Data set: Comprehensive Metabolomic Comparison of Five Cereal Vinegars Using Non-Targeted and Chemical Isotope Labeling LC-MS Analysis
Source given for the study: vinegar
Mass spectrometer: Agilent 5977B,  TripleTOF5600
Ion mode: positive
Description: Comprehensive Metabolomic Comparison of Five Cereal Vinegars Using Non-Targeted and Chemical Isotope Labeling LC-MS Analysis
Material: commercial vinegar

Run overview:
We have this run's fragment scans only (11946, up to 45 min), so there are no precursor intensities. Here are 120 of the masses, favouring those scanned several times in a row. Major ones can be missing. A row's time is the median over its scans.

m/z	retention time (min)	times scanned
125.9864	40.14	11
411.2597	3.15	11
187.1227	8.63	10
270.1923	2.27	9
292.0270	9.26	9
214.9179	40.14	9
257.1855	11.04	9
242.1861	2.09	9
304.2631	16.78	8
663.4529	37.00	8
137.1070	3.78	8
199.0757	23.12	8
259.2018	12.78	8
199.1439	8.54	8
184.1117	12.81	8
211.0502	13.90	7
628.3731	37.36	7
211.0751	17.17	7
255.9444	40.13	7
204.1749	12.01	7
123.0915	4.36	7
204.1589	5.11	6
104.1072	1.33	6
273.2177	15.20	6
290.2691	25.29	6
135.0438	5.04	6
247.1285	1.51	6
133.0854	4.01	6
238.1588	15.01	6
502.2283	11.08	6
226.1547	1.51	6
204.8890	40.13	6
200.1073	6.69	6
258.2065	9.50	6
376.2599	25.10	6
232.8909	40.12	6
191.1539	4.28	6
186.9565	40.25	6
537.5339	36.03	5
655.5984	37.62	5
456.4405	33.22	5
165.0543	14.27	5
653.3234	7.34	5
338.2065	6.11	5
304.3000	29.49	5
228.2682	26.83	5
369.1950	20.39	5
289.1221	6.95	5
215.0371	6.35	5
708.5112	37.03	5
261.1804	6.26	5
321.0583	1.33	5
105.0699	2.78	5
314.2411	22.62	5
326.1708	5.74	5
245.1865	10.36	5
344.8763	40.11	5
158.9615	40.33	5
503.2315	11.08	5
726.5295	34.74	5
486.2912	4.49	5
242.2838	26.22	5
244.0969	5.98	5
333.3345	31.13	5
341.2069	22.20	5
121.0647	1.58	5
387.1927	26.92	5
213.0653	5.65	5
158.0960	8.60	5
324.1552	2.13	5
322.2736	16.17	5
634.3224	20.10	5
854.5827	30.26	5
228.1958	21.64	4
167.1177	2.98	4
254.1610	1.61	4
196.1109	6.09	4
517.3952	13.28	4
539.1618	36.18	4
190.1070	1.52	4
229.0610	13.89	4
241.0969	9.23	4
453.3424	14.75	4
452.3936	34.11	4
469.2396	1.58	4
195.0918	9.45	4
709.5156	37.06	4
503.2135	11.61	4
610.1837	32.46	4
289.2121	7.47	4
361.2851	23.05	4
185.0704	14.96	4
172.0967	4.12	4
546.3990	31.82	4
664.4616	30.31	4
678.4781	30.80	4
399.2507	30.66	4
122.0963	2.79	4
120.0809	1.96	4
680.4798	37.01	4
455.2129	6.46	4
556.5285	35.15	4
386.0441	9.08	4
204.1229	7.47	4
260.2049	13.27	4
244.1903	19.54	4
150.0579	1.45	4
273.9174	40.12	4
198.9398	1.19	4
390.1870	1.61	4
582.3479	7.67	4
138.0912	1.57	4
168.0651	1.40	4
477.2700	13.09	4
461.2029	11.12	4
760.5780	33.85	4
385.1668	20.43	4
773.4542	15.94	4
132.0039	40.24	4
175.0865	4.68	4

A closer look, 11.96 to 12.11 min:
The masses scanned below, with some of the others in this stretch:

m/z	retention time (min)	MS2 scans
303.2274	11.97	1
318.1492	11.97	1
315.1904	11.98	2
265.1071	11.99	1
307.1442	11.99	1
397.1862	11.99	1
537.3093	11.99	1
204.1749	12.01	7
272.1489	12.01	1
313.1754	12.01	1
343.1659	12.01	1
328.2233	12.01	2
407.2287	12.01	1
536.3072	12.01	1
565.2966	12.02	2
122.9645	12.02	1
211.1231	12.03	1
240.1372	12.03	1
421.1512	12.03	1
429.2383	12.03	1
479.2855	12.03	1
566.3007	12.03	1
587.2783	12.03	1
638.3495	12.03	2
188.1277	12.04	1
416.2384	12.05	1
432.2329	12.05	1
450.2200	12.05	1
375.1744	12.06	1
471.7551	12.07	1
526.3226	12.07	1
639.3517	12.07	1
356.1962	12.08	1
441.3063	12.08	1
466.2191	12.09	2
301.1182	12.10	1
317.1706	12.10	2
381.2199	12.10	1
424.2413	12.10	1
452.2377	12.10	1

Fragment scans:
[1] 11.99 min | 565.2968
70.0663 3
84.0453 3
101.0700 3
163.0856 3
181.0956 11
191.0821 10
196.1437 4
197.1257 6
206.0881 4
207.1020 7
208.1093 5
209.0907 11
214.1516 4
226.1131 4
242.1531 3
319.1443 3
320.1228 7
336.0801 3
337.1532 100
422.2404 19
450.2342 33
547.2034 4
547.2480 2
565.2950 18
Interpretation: Likely formula C26H40N6O8 ([M+H]+, ion C26H41N6O8+). (p = 0.80).
Peaks:
191.0821 C10H11N2O2+
197.1257 C5H17N4O4+
207.1020 C12H15O3+
208.1093 C10H14N3O2+
422.2404 C20H32N5O5+ loss of C6H9NO3
450.2342 C21H32N5O6+ loss of C5H9NO2
565.2950 C26H41N6O8+ precursor
Chance of each structure for C26H40N6O8 [M+H]+:
CCC(C)C(NC(=O)C(CCC(N)=O)NC(=O)C1CCCN1C(=O)C1CCC(=O)N1)C(=O)N1CCCC1C(=O)O (in silico) (0.13)
CC(C)CC(NC(=O)C(CCC(N)=O)NC(=O)C1CCCN1C(=O)C1CCC(=O)N1)C(=O)N1CCCC1C(=O)O (in silico) (0.04)
something else (0.83)

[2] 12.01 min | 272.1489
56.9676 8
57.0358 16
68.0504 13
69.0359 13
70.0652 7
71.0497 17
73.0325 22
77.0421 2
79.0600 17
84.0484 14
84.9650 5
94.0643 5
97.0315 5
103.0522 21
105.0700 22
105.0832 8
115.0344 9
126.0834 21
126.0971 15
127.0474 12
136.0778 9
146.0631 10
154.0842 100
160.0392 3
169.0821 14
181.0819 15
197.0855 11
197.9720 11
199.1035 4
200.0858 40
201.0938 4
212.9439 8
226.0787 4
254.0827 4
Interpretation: Fragments with one fitting formula: 105.0700 C8H9+, 70.0652 C4H8N+, 68.0504 C4H6N+.

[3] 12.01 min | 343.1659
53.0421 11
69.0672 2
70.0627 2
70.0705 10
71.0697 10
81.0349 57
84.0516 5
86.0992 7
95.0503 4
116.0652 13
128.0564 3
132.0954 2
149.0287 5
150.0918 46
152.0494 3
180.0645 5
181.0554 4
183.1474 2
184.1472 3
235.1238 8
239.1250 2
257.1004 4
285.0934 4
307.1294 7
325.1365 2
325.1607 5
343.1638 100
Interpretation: Tentative composition C19H23N2O4+.

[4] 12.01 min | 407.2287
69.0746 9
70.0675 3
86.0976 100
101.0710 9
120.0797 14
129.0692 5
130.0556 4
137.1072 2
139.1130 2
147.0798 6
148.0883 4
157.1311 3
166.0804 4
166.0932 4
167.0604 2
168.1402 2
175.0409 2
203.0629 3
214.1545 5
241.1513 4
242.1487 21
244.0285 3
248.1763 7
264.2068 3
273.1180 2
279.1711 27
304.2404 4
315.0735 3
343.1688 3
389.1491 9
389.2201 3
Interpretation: Likely formula C20H30N4O5 ([M+H]+, ion C20H31N4O5+). (p = 0.82).
Peaks:
86.0976 C5H12N+
101.0710 C4H9N2O+
129.0692 C10H9+
214.1545 C10H20N3O2+ loss of C10H11NO3
248.1763 C14H22N3O+ loss of C6H9NO4
279.1711 C15H23N2O3+ loss of C5H8N2O2
Chance of each structure for C20H30N4O5 [M+H]+:
Gln-Ile-Phe, CCC(C)C(NC(=O)C(N)CCC(N)=O)C(=O)NC(Cc1ccccc1)C(=O)O (0.13)
Leu-Gln-Phe, CC(C)CC(N)C(=O)NC(CCC(N)=O)C(=O)NC(Cc1ccccc1)C(=O)O (0.09)
Gln-Leu-Phe, CC(C)CC(NC(=O)C(N)CCC(N)=O)C(=O)NC(Cc1ccccc1)C(=O)O (0.08)
something else (0.70)

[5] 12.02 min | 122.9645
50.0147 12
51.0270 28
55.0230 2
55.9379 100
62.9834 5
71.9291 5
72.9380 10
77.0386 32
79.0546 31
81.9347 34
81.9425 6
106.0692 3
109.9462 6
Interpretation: Reads as inorganic or metal-containing ion. (p = 0.80)

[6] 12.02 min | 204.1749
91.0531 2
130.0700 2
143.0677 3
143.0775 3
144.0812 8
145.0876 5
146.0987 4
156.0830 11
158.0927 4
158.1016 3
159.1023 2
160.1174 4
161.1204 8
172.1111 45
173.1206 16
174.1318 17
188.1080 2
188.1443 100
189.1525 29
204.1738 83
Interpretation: Tentative composition C14H22N+. This spectrum alone may not be enough to confirm it. (p = 0.66).
Peaks:
188.1443 C13H18N+ loss of CH4
189.1525 C13H19N+•
204.1738 C14H22N+ precursor

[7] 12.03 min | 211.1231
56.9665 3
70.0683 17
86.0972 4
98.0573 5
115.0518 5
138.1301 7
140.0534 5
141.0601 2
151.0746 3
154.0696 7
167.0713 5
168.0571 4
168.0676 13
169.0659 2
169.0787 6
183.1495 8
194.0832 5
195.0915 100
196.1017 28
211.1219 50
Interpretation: Tentative composition C14H15N2+. This spectrum alone may not be enough to confirm it. (p = 0.73).
Peaks:
168.0676 C11H8N2+•
195.0915 C13H11N2+ loss of CH4
211.1219 C14H15N2+ precursor
Chance of each structure for C14H14N2 [M+H]+:
1-propyl-9H-pyrido[3,4-b]indole, CCCc1nccc2c1[nH]c1ccccc12 (0.28)
3-Amino-9-ethylcarbazole, CCn1c2ccccc2c2cc(N)ccc21 (0.16)
something else (0.56)

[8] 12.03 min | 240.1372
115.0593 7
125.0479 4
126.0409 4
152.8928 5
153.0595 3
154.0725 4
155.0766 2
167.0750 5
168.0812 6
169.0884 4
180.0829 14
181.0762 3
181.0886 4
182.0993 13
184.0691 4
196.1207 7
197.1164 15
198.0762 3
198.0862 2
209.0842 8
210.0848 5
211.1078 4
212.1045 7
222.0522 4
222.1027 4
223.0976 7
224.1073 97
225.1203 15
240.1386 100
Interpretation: Likely formula C16H17NO ([M+H]+, ion C16H18NO+). (p = 0.83).
Peaks:
168.0812 C12H10N+ loss of C4H8O
224.1073 C15H14NO+ loss of CH4
240.1386 C16H18NO+ precursor

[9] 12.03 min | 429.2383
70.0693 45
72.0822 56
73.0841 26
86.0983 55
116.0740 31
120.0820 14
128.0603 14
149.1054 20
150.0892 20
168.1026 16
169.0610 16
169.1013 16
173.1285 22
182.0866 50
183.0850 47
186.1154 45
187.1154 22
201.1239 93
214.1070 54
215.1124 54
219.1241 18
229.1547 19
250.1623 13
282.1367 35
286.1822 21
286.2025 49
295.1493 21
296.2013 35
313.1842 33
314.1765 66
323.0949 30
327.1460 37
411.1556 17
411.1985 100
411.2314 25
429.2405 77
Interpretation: Mass differences fit H2O to 411.2314. Fragments with one fitting formula: 169.1013 C13H13+, 120.0820 C8H10N+.

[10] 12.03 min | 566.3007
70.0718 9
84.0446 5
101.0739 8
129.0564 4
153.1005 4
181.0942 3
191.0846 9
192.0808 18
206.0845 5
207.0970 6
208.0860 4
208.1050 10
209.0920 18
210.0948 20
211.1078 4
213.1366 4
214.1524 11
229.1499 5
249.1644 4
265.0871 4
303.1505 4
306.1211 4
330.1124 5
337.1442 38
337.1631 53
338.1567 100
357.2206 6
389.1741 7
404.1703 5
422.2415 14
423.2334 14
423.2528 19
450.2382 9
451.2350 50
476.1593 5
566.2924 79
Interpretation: Likely formula C26H40N6O8 ([M+H]+, ion C26H41N6O8+). The selected precursor is its M+1 isotope peak. (p = 0.75)

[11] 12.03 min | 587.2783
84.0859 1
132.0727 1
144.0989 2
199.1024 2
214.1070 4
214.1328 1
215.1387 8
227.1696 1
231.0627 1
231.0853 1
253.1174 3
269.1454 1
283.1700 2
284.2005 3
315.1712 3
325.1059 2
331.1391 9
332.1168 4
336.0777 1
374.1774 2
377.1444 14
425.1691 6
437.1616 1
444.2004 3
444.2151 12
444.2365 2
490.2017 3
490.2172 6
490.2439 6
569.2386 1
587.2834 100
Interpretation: Comes out with scan 1, and the two masses fit one molecule, C26H40N6O8, as [M+H]+ there and [M+Na]+ here. So this ion is probably C26H40N6NaO8+.
Peaks:
214.1328 C11H17N3Na+
269.1454 C8H21N4O6+
283.1700 C19H23O2+
332.1168 C9H19N5NaO7+
444.2151 C23H30N3O6+ loss of C3H10N3NaO2
490.2017 C21H31N4NaO8+•
587.2834 C26H40N6NaO8+ precursor

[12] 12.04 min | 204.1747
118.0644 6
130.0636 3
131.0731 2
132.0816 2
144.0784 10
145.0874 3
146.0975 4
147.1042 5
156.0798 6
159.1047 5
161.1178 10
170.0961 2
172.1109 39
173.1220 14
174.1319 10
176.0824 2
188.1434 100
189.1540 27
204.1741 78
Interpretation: Tentative composition C14H22N+. This spectrum alone may not be enough to confirm it. (p = 0.72).
Peaks:
118.0644 C8H8N+ loss of C6H14
188.1434 C13H18N+ loss of CH4
204.1741 C14H22N+ precursor

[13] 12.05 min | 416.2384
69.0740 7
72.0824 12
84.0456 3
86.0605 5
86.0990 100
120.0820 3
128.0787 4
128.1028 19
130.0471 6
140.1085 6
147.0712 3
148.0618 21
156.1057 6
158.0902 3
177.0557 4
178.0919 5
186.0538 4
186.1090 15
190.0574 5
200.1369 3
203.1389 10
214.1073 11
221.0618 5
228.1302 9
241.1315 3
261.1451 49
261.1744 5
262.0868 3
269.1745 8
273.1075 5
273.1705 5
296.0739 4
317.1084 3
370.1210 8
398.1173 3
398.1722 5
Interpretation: Likely formula C19H33N3O7 ([M+H]+, ion C19H34N3O7+).

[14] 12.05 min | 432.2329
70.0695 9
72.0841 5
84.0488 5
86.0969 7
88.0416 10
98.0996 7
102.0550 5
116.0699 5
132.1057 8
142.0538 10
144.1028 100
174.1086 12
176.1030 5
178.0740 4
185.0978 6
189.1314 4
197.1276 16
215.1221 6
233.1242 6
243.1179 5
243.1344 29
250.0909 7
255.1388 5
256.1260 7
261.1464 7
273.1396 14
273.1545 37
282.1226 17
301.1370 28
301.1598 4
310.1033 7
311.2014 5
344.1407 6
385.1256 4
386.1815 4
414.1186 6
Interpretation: Fragments with one fitting formula: 144.1028 C7H14NO2+, 102.0550 C4H8NO2+, 86.0969 C5H12N+.

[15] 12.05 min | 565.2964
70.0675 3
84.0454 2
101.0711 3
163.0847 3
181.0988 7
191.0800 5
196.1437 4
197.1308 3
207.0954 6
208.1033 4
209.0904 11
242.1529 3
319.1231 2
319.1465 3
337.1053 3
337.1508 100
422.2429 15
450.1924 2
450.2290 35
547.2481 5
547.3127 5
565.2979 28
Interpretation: Likely formula C26H40N6O8 ([M+H]+, ion C26H41N6O8+). (p = 0.80).
Peaks:
181.0988 C9H13N2O2+
208.1033 C5H14N5O4+
337.1508 C15H21N4O5+
565.2979 C26H41N6O8+ precursor
Chance of each structure for C26H40N6O8 [M+H]+:
CCC(C)C(NC(=O)C(CCC(N)=O)NC(=O)C1CCCN1C(=O)C1CCC(=O)N1)C(=O)N1CCCC1C(=O)O (in silico) (0.13)
CC(C)CC(NC(=O)C(CCC(N)=O)NC(=O)C1CCCN1C(=O)C1CCC(=O)N1)C(=O)N1CCCC1C(=O)O (in silico) (0.04)
something else (0.83)

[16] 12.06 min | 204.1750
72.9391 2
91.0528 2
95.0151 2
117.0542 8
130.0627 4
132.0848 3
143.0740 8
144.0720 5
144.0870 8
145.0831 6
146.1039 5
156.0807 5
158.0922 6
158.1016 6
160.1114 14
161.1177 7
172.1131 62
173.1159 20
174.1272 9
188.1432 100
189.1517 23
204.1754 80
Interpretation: Tentative composition C14H22N+. This spectrum alone may not be enough to confirm it. (p = 0.75).
Peaks:
160.1114 C11H14N+ loss of C3H8
174.1272 C12H16N+ loss of C2H6
188.1432 C13H18N+ loss of CH4
189.1517 C13H19N+•
204.1754 C14H22N+ precursor

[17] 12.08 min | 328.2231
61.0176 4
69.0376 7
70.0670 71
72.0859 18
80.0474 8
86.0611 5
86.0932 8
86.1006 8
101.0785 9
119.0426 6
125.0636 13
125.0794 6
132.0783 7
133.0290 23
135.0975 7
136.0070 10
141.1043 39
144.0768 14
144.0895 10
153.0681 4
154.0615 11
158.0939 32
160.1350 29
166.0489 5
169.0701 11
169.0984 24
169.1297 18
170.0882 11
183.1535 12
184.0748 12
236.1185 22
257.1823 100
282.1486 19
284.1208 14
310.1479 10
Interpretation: Tentative composition C16H30N3O4+. Much of the strong signal is not assigned to this ion.

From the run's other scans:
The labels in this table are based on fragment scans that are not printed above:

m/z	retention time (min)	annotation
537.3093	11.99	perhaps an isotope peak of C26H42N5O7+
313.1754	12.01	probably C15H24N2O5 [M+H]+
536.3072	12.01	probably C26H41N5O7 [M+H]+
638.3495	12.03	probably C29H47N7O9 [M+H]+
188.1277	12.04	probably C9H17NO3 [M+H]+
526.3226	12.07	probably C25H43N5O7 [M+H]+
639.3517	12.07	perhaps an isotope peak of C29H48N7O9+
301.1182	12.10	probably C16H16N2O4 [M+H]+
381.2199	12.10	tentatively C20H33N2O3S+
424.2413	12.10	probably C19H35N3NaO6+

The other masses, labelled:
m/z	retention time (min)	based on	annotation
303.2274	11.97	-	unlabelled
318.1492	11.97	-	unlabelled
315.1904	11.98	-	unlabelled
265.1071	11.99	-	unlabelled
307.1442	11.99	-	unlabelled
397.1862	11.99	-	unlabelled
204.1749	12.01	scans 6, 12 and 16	tentatively C14H22N+
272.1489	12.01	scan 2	unlabelled
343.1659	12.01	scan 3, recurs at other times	tentatively C19H23N2O4+ (perhaps background, or a peak's tail)
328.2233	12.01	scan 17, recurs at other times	tentatively C16H30N3O4+ (the spectrum may be mixed) (perhaps background, or a peak's tail)
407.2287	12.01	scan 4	probably C20H30N4O5 [M+H]+
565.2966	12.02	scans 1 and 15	probably C26H40N6O8 [M+H]+
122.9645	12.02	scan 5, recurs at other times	probably an inorganic or metal-containing ion (perhaps background, or a peak's tail)
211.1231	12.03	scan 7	tentatively C14H15N2+
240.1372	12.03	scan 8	probably C16H17NO [M+H]+
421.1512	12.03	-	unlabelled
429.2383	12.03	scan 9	unlabelled
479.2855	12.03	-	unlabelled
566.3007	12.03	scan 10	perhaps an isotope peak of C26H41N6O8+
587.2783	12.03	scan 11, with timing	probably [M+Na]+ of the molecule that gives 565.2966 (C26H40N6O8)
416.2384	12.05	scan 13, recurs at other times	probably C19H33N3O7 [M+H]+ (perhaps background, or a peak's tail)
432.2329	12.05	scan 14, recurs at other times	unlabelled (perhaps background, or a peak's tail)
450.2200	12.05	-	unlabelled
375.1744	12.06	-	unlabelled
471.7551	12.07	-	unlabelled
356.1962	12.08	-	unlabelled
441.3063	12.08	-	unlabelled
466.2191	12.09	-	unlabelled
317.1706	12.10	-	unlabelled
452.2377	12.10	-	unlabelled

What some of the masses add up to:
- At 12.02 min, 2 masses probably come from one molecule, C26H40N6O8: 565.2966 [M+H]+ and 587.2783 [M+Na]+.